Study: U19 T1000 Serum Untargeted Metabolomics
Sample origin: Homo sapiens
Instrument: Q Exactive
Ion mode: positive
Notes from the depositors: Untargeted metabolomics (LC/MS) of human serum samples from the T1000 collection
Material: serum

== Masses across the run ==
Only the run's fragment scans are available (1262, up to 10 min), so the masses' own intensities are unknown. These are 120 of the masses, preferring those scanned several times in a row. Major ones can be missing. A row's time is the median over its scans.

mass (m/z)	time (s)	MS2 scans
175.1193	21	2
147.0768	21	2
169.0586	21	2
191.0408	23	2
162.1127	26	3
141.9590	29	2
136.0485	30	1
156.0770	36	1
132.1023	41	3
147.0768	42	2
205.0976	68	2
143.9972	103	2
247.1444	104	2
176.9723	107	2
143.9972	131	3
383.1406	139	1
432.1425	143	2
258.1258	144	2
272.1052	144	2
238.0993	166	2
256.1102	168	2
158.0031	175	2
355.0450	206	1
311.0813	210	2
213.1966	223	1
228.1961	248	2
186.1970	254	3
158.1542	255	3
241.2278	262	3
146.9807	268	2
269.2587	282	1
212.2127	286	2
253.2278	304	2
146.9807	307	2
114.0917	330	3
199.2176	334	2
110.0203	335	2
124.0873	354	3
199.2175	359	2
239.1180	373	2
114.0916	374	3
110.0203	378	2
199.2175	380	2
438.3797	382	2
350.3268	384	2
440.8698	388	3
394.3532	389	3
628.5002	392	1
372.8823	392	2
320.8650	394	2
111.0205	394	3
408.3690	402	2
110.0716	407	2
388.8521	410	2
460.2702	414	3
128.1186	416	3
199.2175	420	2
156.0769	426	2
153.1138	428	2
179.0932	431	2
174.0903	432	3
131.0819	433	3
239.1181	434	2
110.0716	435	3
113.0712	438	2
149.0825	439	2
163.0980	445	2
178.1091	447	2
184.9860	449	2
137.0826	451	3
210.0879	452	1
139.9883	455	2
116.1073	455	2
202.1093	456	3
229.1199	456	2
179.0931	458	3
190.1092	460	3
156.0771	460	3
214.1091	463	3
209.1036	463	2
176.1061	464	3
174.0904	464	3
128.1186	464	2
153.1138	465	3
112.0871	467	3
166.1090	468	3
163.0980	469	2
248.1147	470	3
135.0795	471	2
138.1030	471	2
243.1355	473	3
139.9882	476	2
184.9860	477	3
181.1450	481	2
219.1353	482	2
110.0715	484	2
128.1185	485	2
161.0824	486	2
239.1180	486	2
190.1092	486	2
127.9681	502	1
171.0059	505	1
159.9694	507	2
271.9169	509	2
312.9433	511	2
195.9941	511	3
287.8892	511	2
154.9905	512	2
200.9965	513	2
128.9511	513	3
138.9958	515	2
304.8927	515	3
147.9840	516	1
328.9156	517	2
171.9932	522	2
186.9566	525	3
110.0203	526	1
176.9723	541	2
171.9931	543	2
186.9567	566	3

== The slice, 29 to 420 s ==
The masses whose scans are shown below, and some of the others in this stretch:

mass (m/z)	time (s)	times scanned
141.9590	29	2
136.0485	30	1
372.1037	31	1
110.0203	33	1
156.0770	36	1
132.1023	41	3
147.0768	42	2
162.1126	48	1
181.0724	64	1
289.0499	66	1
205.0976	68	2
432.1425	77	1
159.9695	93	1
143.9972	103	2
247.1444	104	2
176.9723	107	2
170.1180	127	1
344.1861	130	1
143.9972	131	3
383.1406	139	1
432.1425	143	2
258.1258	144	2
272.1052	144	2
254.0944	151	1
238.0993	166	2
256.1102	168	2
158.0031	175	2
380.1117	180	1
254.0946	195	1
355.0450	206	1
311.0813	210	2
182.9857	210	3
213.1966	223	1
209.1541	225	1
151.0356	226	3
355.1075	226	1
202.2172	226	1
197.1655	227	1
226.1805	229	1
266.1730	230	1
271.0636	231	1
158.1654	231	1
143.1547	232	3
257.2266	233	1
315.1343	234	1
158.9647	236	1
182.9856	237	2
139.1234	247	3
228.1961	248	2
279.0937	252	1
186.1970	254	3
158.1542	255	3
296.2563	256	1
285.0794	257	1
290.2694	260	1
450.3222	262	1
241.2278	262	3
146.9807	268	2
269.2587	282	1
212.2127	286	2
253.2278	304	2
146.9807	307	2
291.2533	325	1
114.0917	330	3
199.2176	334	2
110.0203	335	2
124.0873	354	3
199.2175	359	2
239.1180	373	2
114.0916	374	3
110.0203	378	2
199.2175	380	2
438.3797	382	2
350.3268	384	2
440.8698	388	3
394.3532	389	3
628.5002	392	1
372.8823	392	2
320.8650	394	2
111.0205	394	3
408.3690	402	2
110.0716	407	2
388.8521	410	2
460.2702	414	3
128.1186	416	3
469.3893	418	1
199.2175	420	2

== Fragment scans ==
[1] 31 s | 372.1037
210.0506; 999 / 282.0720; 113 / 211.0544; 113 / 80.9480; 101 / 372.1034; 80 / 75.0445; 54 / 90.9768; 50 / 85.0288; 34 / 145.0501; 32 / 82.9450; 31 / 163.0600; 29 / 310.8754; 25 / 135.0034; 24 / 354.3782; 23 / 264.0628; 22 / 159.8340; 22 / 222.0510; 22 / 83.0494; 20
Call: Precursor loses C6H10O5 to 210.0506. Low-mass fragments fit 75.0445 C3H7O2+.

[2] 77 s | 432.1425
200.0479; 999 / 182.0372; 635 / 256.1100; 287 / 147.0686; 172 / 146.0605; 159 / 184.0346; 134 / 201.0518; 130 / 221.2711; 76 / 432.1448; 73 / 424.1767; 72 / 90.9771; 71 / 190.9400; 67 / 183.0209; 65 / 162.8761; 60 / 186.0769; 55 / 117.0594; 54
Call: Best ion formula, uncertain: C19H27ClNO8+. (p = 0.80).
Peak assignments:
- m/z 146.0605 C9H8NO+
- m/z 147.0686 C9H9NO+•
- m/z 182.0372 C9H9ClNO+
- m/z 183.0209 C9H8ClO2+
- m/z 186.0769 C8H12NO4+
- m/z 200.0479 C9H11ClNO2+
- m/z 256.1100 C13H19ClNO2+
- m/z 432.1448 precursor

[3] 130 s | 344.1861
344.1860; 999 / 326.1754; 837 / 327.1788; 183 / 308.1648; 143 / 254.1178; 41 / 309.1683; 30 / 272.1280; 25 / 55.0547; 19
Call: Formula C20H25NO4, ion [M+H]+. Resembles 6beta-Naltrexol (Oc1ccc2c3c1OC1C(O)CCC4(O)C(C2)N(CC2CC2)CCC314) but not peak for peak; possibly an isomer.
Peak assignments:
- m/z 55.0547 C4H7+
- m/z 254.1178 C16H16NO2+ (loss of C4H10O2)
- m/z 272.1280 C16H18NO3+ (loss of C4H8O)
- m/z 308.1648 C20H22NO2+ (loss of 2 H2O)
- m/z 326.1754 C20H24NO3+ (loss of H2O)
- m/z 344.1860 precursor

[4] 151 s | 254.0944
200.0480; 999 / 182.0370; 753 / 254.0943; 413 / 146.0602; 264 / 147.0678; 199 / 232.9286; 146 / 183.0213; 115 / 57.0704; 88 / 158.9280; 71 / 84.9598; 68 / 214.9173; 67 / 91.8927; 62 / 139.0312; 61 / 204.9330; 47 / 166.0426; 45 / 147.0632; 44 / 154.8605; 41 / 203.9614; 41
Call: Best ion formula, uncertain: C13H17ClNO2+. Another ion of the same compound would help confirm this. (p = 0.85).
Peak assignments:
- m/z 57.0704 C4H9+
- m/z 139.0312 C8H8Cl+
- m/z 146.0602 C9H8NO+
- m/z 147.0678 C9H9NO+•
- m/z 166.0426 C9H9ClN+ (loss of C4H8O2)
- m/z 182.0370 C9H9ClNO+ (loss of C4H8O)
- m/z 183.0213 C9H8ClO2+ (loss of C4H9N)
- m/z 200.0480 C9H11ClNO2+ (loss of C4H6)
- m/z 254.0943 precursor

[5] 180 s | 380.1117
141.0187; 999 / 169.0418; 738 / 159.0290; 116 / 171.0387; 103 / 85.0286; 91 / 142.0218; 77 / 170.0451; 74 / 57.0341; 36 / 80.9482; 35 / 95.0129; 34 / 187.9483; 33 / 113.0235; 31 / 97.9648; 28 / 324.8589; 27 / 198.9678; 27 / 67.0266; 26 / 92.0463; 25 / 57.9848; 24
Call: Low-mass fragments fit 159.0290 C6H7O5+, 141.0187 C6H5O4+, 85.0286 C4H5O2+.

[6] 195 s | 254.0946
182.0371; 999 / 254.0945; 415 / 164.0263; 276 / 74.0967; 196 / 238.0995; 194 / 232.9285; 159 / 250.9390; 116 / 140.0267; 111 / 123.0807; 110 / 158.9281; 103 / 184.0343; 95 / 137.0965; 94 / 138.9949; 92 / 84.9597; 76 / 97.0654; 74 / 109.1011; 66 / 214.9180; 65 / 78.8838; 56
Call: Ion formula C13H17ClNO2+; adduct and structure open. Another ion of the same compound would help confirm this. (p = 0.95).
Peak assignments:
- m/z 74.0967 C4H12N+
- m/z 97.0654 C6H9O+
- m/z 109.1011 C8H13+
- m/z 123.0807 C8H11O+
- m/z 137.0965 C9H13O+
- m/z 138.9949 C7H4ClO+
- m/z 140.0267 C7H7ClN+
- m/z 164.0263 C9H7ClN+ (loss of C4H10O2)
- m/z 182.0371 C9H9ClNO+ (loss of C4H8O)
- m/z 254.0945 precursor

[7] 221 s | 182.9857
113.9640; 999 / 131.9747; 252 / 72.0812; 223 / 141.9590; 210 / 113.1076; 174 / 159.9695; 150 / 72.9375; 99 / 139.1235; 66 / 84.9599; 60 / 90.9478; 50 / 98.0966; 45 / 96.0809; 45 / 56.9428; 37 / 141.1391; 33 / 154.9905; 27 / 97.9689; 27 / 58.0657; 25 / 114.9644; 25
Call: Likely inorganic or metal-containing ion. (p = 0.80)

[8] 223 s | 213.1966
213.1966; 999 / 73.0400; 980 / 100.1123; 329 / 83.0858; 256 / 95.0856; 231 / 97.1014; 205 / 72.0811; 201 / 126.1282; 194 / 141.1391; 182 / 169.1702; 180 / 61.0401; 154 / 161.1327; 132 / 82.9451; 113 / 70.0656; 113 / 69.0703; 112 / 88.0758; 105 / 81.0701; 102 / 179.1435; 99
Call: Ion C12H25N2O+, likely [M+H]+ of C12H24N2O; structure open. (p = 0.86).
Peak assignments:
- m/z 69.0703 C5H9+
- m/z 70.0656 C4H8N+
- m/z 72.0811 C4H10N+
- m/z 73.0400 C2H5N2O+
- m/z 81.0701 C6H9+
- m/z 83.0858 C6H11+
- m/z 88.0758 C4H10NO+
- m/z 95.0856 C7H11+
- m/z 97.1014 C7H13+
- m/z 100.1123 C6H14N+
- m/z 126.1282 C8H16N+ (loss of C4H9NO)
- m/z 141.1391 C8H17N2+ (loss of C4H8O)
- m/z 169.1702 C10H21N2+ (loss of C2H4O)
- m/z 213.1966 precursor

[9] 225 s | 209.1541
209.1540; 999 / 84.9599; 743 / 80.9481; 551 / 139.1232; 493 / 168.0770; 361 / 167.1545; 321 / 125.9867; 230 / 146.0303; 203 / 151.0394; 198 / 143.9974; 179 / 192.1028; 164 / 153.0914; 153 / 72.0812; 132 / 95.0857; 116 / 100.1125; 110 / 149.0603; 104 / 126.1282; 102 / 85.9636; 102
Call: Precursor loses C4H8 to 153.0914. Low-mass fragments fit 167.1545 C10H19N2+, 153.0914 C9H13O2+, 139.1232 C8H15N2+, 100.1125 C6H14N+, 95.0857 C7H11+, 72.0812 C4H10N+.

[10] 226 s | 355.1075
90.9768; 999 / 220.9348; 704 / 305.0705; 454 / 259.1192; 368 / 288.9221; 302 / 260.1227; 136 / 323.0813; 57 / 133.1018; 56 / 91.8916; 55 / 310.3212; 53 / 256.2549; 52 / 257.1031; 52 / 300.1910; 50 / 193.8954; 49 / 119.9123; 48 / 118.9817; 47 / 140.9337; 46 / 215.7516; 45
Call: Ion formula C14H19N4O5S+; adduct and structure open. A better scan would help confirm this. Some main peaks are unassigned, so the spectrum may be mixed.

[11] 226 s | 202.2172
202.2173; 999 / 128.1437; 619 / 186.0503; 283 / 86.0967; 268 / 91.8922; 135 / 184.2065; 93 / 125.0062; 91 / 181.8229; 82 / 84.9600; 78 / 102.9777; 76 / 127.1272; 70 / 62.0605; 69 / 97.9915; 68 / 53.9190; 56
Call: Best ion formula, uncertain: C12H28NO+. (p = 0.66).
Structure candidates for C12H27NO [M+H]+, most likely first:
- 2-methyl-4-[2-methylpropyl(propan-2-yl)amino]butan-2-ol, CC(C)CN(CCC(C)(C)O)C(C)C 10%
- none of these 90%
Peak assignments:
- m/z 62.0605 C2H8NO+
- m/z 86.0967 C5H12N+
- m/z 128.1437 C8H18N+ (loss of C4H10O)
- m/z 184.2065 C12H26N+ (loss of H2O)
- m/z 202.2173 precursor

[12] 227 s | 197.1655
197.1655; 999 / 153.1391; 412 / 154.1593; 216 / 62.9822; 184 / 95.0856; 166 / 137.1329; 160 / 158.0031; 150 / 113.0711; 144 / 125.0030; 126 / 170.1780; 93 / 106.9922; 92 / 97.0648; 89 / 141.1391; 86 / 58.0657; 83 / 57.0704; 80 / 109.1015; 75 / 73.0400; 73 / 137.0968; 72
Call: Best ion formula, uncertain: C11H21N2O+. (p = 0.70).
Structure candidates for C11H20N2O [M+H]+, most likely first:
- CC(C)=CCCC(C)=CCNC(N)=O (in silico) 15%
- none of these 85%
Peak assignments:
- m/z 57.0704 C4H9+
- m/z 58.0657 C3H8N+
- m/z 73.0400 C2H5N2O+
- m/z 95.0856 C7H11+
- m/z 97.0648 C6H9O+
- m/z 109.1015 C8H13+ (loss of C3H8N2O)
- m/z 113.0711 C5H9N2O+ (loss of C6H12)
- m/z 137.0968 C9H13O+ (loss of C2H8N2)
- m/z 137.1329 C10H17+ (loss of CH4N2O)
- m/z 141.1391 C8H17N2+ (loss of C3H4O)
- m/z 153.1391 C9H17N2+ (loss of C2H4O)
- m/z 154.1593 C10H20N+ (loss of HNCO)
- m/z 197.1655 precursor

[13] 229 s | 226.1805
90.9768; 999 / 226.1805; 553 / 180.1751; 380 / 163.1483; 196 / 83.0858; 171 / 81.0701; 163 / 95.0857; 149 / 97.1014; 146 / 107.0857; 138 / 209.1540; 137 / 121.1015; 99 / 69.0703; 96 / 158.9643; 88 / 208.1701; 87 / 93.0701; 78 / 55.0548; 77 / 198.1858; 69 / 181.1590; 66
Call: Best ion formula, uncertain: C13H24NO2+. (p = 0.88).
Peak assignments:
- m/z 55.0548 C4H7+
- m/z 69.0703 C5H9+
- m/z 81.0701 C6H9+
- m/z 83.0858 C6H11+
- m/z 93.0701 C7H9+
- m/z 95.0857 C7H11+
- m/z 97.1014 C7H13+
- m/z 107.0857 C8H11+
- m/z 121.1015 C9H13+
- m/z 163.1483 C12H19+ (loss of CH5NO2)
- m/z 180.1751 C12H22N+ (loss of CH2O2)
- m/z 181.1590 C12H21O+ (loss of CH3NO)
- m/z 198.1858 C12H24NO+ (loss of CO)
- m/z 208.1701 C13H22NO+ (loss of H2O)
- m/z 209.1540 C13H21O2+ (loss of NH3)
- m/z 226.1805 precursor

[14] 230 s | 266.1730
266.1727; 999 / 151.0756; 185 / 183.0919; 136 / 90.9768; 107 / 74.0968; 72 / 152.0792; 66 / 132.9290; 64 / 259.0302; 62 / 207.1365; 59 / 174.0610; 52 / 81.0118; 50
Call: Ion formula C13H25NNaO3+; adduct and structure open. Another ion of the same compound would help confirm this.

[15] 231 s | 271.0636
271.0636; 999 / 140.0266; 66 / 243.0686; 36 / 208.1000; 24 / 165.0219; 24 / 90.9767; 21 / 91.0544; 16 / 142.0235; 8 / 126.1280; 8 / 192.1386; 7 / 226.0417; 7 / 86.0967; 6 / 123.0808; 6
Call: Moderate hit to Nordiazepam, c1cccc(C2=NCC(=O)Nc3ccc(Cl)cc32)c1; C15H11ClN2O as [M+H]+. The formula is firmer than the structure.
Peak assignments:
- m/z 91.0544 C7H7+
- m/z 140.0266 C7H7ClN+
- m/z 165.0219 C8H6ClN2+
- m/z 208.1000 C14H12N2+•
- m/z 226.0417 C14H9ClN+ (loss of CH3NO)
- m/z 243.0686 C14H12ClN2+ (loss of CO)
- m/z 271.0636 precursor

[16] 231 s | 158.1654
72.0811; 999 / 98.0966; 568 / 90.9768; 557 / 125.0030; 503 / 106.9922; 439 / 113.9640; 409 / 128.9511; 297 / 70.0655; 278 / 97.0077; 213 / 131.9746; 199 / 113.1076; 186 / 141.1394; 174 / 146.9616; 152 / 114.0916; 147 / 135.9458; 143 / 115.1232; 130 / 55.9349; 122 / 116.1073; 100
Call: Ion C8H20N3+, likely [M+H]+ of C8H19N3; structure open. Some main peaks are unassigned, so the spectrum may be mixed.

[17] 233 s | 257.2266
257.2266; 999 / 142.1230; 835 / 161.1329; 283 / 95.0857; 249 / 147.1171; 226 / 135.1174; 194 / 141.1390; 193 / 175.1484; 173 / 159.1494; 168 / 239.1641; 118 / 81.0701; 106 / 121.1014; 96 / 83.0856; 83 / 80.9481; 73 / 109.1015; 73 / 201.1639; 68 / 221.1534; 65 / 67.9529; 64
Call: Best ion formula, uncertain: C19H29+. (p = 0.50).
Structure candidates, most likely first:
- Androstenol, CC12C=CCC1C1CCC3CC(O)CCC3(C)C1CC2 as [M+H-H2O]+ 17%
- Androstane-3,17-diol, CC12CCC3C(CCC4CC(O)CCC43C)C1CCC2O as [M+H-2H2O]+ 6%
- CC12CCCC=C1CCC1C2CCC2(C)C(O)CCC12 as [M+H-H2O]+ 6%
- none of these 71%
Peak assignments:
- m/z 81.0701 C6H9+
- m/z 83.0856 C6H11+
- m/z 95.0857 C7H11+
- m/z 109.1015 C8H13+
- m/z 121.1014 C9H13+
- m/z 135.1174 C10H15+
- m/z 147.1171 C11H15+
- m/z 161.1329 C12H17+ (loss of C7H12)
- m/z 175.1484 C13H19+ (loss of C6H10)
- m/z 201.1639 C15H21+ (loss of C4H8)
- m/z 257.2266 precursor

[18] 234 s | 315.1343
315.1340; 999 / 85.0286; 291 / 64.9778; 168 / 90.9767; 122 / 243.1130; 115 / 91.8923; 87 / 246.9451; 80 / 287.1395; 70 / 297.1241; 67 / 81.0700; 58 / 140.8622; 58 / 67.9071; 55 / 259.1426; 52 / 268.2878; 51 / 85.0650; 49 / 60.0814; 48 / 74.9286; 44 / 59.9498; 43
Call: Best ion formula, uncertain: C17H19N2O4+.

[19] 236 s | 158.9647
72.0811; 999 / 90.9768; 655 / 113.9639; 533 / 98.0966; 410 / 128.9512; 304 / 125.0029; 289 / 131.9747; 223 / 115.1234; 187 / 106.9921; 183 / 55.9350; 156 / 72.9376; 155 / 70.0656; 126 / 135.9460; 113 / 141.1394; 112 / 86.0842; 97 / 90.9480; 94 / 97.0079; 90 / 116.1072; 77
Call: Likely salt cluster ion. A better scan would help confirm this. (p = 0.78)

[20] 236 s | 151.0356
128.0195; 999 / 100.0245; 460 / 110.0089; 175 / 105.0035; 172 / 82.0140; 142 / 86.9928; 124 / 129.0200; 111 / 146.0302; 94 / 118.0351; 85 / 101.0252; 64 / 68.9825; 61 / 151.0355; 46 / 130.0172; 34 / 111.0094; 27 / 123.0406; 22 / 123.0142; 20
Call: Probably not a sample metabolite as such: magnesium adduct ion, MgC5H7N2O2+. (p = 0.79)

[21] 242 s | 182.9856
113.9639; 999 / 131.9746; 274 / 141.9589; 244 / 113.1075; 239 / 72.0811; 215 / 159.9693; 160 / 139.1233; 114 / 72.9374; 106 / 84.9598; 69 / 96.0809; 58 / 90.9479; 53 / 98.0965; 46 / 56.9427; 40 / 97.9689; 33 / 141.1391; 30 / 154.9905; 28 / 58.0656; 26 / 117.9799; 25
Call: Likely inorganic or metal-containing ion. (p = 0.80)

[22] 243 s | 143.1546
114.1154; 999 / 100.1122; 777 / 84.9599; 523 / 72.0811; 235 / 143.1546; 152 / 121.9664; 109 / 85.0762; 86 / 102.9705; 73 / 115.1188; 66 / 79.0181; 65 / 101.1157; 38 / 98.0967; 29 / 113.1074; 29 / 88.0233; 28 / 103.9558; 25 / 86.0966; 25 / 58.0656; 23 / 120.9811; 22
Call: Ion C8H19N2+, likely [M+H]+ of C8H18N2; structure open. (p = 0.75).
Peak assignments:
- m/z 72.0811 C4H10N+ (loss of C4H9N)
- m/z 85.0762 C4H9N2+ (loss of C4H10)
- m/z 100.1122 C6H14N+ (loss of C2H5N)
- m/z 143.1546 precursor

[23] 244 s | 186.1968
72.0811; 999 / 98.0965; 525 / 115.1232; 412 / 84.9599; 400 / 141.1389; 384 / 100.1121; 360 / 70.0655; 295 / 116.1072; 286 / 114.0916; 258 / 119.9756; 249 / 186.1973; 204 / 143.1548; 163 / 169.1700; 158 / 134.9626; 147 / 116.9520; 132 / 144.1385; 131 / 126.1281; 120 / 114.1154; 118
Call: Ion C10H24N3+, likely [M+H]+ of C10H23N3; structure open. (p = 0.83).
Peak assignments:
- m/z 70.0655 C4H8N+
- m/z 72.0811 C4H10N+
- m/z 98.0965 C6H12N+ (loss of C4H12N2)
- m/z 100.1121 C6H14N+ (loss of C4H10N2)
- m/z 115.1232 C6H15N2+ (loss of C4H9N)
- m/z 126.1281 C8H16N+ (loss of C2H8N2)
- m/z 141.1389 C8H17N2+ (loss of C2H7N)
- m/z 143.1548 C8H19N2+ (loss of C2H5N)
- m/z 169.1700 C10H21N2+ (loss of NH3)
- m/z 186.1973 precursor

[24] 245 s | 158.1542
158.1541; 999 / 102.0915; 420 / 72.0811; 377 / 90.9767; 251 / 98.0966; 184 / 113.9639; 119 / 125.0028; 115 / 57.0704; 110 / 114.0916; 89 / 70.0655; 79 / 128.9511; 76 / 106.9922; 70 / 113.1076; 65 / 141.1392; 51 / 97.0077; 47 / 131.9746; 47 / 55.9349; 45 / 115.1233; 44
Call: Ion C9H20NO+, likely [M+H]+ of C9H19NO; structure open. (p = 0.90).
Structure candidates for C9H19NO [M+H]+, most likely first:
- N-(2-methylpropyl)pentanamide, CCCCC(=O)NCC(C)C 11%
- 3-methyl-N-(2-methylpropyl)butanamide, CC(C)CNC(=O)CC(C)C 8%
- N,N-dibutylformamide, CCCCN(C=O)CCCC 4%
- none of these 77%
Peak assignments:
- m/z 57.0704 C4H9+
- m/z 70.0655 C4H8N+ (loss of C5H12O)
- m/z 72.0811 C4H10N+ (loss of C5H10O)
- m/z 98.0966 C6H12N+ (loss of C3H8O)
- m/z 102.0915 C5H12NO+ (loss of C4H8)
- m/z 114.0916 C6H12NO+ (loss of C3H8)
- m/z 158.1541 precursor

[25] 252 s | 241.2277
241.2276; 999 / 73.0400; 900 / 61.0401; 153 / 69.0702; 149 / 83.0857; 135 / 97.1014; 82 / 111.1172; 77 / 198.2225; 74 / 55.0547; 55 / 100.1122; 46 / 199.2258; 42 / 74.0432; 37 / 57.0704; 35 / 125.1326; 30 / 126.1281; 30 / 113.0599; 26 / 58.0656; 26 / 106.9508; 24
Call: Ion C14H29N2O+, likely [M+H]+ of C14H28N2O; structure open. (p = 0.90).
Structure candidates for C14H28N2O [M+H]+, most likely first:
- 4-undecylimidazolidin-2-one, CCCCCCCCCCCC1CNC(=O)N1 8%
- 5,5-dipentyl-1,3-diazinan-2-one, CCCCCC1(CCCCC)CNC(=O)NC1 7%
- 4,5,6-tri(propan-2-yl)-1,3-diazepan-2-one, CC(C)C1CNC(=O)NC(C(C)C)C1C(C)C 4%
- CCCCCC1(CCCCC)CCNC(=O)N1 (in silico) 3%
- none of these 78%
Peak assignments:
- m/z 55.0547 C4H7+
- m/z 69.0702 C5H9+
- m/z 73.0400 C2H5N2O+
- m/z 83.0857 C6H11+
- m/z 97.1014 C7H13+
- m/z 100.1122 C6H14N+
- m/z 111.1172 C8H15+
- m/z 198.2225 C13H28N+ (loss of HNCO)
- m/z 241.2276 precursor

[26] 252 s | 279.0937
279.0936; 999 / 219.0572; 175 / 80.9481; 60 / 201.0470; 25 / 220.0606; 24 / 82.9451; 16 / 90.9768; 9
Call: Best ion formula, uncertain: C18H16OP+.

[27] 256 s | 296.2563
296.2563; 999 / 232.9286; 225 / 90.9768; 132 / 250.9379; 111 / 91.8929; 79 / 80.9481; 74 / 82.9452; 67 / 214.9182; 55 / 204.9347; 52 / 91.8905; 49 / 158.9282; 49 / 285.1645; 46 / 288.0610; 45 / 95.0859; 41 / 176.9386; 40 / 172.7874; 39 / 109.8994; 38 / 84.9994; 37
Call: Likely inorganic or metal-containing ion. (p = 0.80)

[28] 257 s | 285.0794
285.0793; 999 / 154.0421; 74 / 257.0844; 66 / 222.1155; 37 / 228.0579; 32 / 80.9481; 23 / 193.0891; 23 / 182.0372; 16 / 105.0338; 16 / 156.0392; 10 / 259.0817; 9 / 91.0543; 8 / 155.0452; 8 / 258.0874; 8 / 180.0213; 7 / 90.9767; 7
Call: Ion C16H14ClN2O+, likely [M+H]+ of C16H13ClN2O; structure open. (p = 0.99).
Peak assignments:
- m/z 91.0543 C7H7+
- m/z 105.0338 C7H5O+
- m/z 154.0421 C8H9ClN+
- m/z 180.0213 C9H7ClNO+
- m/z 182.0372 C9H9ClNO+
- m/z 193.0891 C14H11N+•
- m/z 222.1155 C15H14N2+•
- m/z 228.0579 C14H11ClN+ (loss of C2H3NO)
- m/z 257.0844 C15H14ClN2+ (loss of CO)
- m/z 285.0793 precursor

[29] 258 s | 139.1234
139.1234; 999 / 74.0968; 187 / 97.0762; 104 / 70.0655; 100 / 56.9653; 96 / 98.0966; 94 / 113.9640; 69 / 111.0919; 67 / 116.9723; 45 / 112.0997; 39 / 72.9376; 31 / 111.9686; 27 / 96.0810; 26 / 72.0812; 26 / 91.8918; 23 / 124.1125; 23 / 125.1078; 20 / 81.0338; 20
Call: Best ion formula, uncertain: C8H15N2+. A better scan would help confirm this. (p = 0.72).
Peak assignments:
- m/z 70.0655 C4H8N+ (loss of C4H7N)
- m/z 72.0812 C4H10N+ (loss of C4H5N)
- m/z 74.0968 C4H12N+ (loss of C4H3N)
- m/z 96.0810 C6H10N+ (loss of C2H5N)
- m/z 97.0762 C5H9N2+ (loss of C3H6)
- m/z 98.0966 C6H12N+ (loss of C2H3N)
- m/z 111.0919 C6H11N2+ (loss of C2H4)
- m/z 125.1078 C7H13N2+ (loss of CH2)
- m/z 139.1234 precursor

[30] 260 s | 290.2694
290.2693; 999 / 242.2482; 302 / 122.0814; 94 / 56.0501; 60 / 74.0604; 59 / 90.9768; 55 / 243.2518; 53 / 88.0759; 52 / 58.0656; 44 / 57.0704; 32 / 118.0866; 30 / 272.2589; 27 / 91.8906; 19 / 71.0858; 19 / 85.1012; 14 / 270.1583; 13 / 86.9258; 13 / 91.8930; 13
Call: Ion C16H36NO3+, likely [M+H]+ of C16H35NO3; structure open. (p = 0.89).
Structure candidates for C16H35NO3 [M+H]+, most likely first:
- N,N-bis(2-hydroxyethyl)dodecan-1-amine oxide, CCCCCCCCCCCC[N+]([O-])(CCO)CCO 49%
- none of these 51%
Peak assignments:
- m/z 56.0501 C3H6N+
- m/z 57.0704 C4H9+
- m/z 58.0656 C3H8N+
- m/z 71.0858 C5H11+
- m/z 74.0604 C3H8NO+
- m/z 85.1012 C6H13+
- m/z 88.0759 C4H10NO+
- m/z 118.0866 C5H12NO2+
- m/z 122.0814 C4H12NO3+
- m/z 242.2482 C15H32NO+ (loss of CH4O2)
- m/z 272.2589 C16H34NO2+ (loss of H2O)
- m/z 290.2693 precursor

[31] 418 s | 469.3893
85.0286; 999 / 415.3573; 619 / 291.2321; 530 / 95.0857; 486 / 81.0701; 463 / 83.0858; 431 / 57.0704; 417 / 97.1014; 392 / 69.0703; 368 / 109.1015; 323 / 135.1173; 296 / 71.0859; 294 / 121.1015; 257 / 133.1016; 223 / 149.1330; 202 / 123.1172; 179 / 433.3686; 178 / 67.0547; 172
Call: Best formula C28H52O5 as [M+H]+; not identified further.
Peak assignments:
- m/z 57.0704 C4H9+
- m/z 67.0547 C5H7+
- m/z 69.0703 C5H9+
- m/z 71.0859 C5H11+
- m/z 81.0701 C6H9+
- m/z 83.0858 C6H11+
- m/z 85.0286 C4H5O2+
- m/z 95.0857 C7H11+
- m/z 97.1014 C7H13+
- m/z 109.1015 C8H13+
- m/z 121.1015 C9H13+
- m/z 123.1172 C9H15+
- m/z 133.1016 C10H13+
- m/z 135.1173 C10H15+
- m/z 149.1330 C11H17+
- m/z 415.3573 C28H47O2+ (loss of 3 H2O)
- m/z 433.3686 C28H49O3+ (loss of 2 H2O)

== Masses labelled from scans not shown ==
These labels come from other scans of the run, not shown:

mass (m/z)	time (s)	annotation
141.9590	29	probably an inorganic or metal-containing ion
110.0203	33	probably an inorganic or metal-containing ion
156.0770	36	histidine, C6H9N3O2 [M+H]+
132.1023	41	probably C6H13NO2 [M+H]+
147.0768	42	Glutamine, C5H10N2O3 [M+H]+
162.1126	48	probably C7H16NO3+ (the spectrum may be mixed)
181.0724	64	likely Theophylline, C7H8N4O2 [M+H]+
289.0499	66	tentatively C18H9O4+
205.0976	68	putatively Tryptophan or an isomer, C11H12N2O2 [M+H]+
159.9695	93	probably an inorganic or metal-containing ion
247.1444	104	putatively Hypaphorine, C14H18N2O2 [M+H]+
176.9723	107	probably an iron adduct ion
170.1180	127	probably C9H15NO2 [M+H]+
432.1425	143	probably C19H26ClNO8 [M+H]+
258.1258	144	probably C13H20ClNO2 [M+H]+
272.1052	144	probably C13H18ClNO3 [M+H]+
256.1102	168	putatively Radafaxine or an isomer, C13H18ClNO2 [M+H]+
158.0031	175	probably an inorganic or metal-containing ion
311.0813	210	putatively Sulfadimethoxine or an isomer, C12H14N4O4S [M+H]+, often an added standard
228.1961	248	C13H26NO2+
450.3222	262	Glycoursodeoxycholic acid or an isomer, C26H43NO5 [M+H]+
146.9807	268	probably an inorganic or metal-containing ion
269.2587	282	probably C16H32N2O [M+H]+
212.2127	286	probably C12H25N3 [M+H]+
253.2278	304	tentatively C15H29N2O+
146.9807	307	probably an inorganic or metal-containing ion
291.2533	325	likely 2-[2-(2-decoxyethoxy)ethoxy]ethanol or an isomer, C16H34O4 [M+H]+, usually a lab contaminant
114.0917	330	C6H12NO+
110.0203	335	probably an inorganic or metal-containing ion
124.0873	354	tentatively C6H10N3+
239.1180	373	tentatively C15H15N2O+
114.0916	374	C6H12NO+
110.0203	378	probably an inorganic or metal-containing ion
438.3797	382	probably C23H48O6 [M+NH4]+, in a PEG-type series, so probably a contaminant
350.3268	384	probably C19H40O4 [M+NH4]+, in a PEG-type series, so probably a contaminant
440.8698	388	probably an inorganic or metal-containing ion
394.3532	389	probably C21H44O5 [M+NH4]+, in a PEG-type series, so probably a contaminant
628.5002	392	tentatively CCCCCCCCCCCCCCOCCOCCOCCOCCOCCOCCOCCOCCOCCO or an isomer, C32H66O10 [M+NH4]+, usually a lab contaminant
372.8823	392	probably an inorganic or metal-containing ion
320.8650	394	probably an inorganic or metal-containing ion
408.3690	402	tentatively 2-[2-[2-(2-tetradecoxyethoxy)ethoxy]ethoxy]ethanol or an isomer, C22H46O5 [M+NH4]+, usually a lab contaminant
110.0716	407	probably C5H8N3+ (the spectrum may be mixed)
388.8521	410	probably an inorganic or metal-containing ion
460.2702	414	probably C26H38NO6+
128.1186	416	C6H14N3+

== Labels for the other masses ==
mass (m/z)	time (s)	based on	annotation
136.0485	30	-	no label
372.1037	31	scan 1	no label
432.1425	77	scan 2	tentatively C19H27ClNO8+
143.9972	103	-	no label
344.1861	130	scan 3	tentatively 6beta-Naltrexol or an isomer, C20H25NO4 [M+H]+
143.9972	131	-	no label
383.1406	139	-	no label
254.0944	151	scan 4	tentatively C13H17ClNO2+
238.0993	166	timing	probably [M+H-H2O]+ of the molecule that gives 256.1102 (putatively Radafaxine or an isomer)
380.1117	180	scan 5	no label
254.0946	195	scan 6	probably C13H17ClNO2+
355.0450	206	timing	probably [M+2Na-H]+ of the molecule that gives 311.0813 (putatively Sulfadimethoxine or an isomer), often an added standard
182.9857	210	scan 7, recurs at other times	probably an inorganic or metal-containing ion (perhaps background, or a peak's tail)
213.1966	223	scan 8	probably C12H24N2O [M+H]+
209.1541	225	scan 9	no label
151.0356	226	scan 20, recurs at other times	probably a magnesium adduct ion (perhaps background, or a peak's tail)
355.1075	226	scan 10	probably C14H19N4O5S+ (the spectrum may be mixed)
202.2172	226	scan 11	tentatively C12H28NO+
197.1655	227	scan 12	tentatively C11H21N2O+
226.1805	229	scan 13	tentatively C13H24NO2+
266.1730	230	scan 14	probably C13H25NNaO3+
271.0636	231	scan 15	tentatively Nordiazepam or an isomer, C15H11ClN2O [M+H]+
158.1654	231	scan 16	probably C8H19N3 [M+H]+ (the spectrum may be mixed)
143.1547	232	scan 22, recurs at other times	probably C8H18N2 [M+H]+ (perhaps background, or a peak's tail)
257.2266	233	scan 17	tentatively C19H29+
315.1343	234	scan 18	tentatively C17H19N2O4+
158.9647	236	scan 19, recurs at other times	probably a salt cluster ion (perhaps background, or a peak's tail)
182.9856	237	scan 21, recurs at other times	probably an inorganic or metal-containing ion (perhaps background, or a peak's tail)
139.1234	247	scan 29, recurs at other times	tentatively C8H15N2+ (perhaps background, or a peak's tail)
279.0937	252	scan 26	tentatively C18H16OP+
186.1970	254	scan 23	probably C10H23N3 [M+H]+
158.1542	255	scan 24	probably C9H19NO [M+H]+
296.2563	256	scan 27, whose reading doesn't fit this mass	no label
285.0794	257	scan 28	probably C16H13ClN2O [M+H]+
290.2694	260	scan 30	probably C16H35NO3 [M+H]+
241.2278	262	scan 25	probably C14H28N2O [M+H]+
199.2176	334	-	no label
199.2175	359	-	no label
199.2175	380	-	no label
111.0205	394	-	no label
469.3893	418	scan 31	probably C28H52O5 [M+H]+
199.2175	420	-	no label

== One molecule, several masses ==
- At 168 s, 2 masses probably come from one molecule, putatively Radafaxine or an isomer (C13H18ClNO2): 256.1102 [M+H]+ and 238.0993 [M+H-H2O]+.
- At 210 s, 2 masses probably come from one molecule, putatively Sulfadimethoxine or an isomer (C12H14N4O4S), often an added standard: 311.0813 [M+H]+ and 355.0450 [M+2Na-H]+.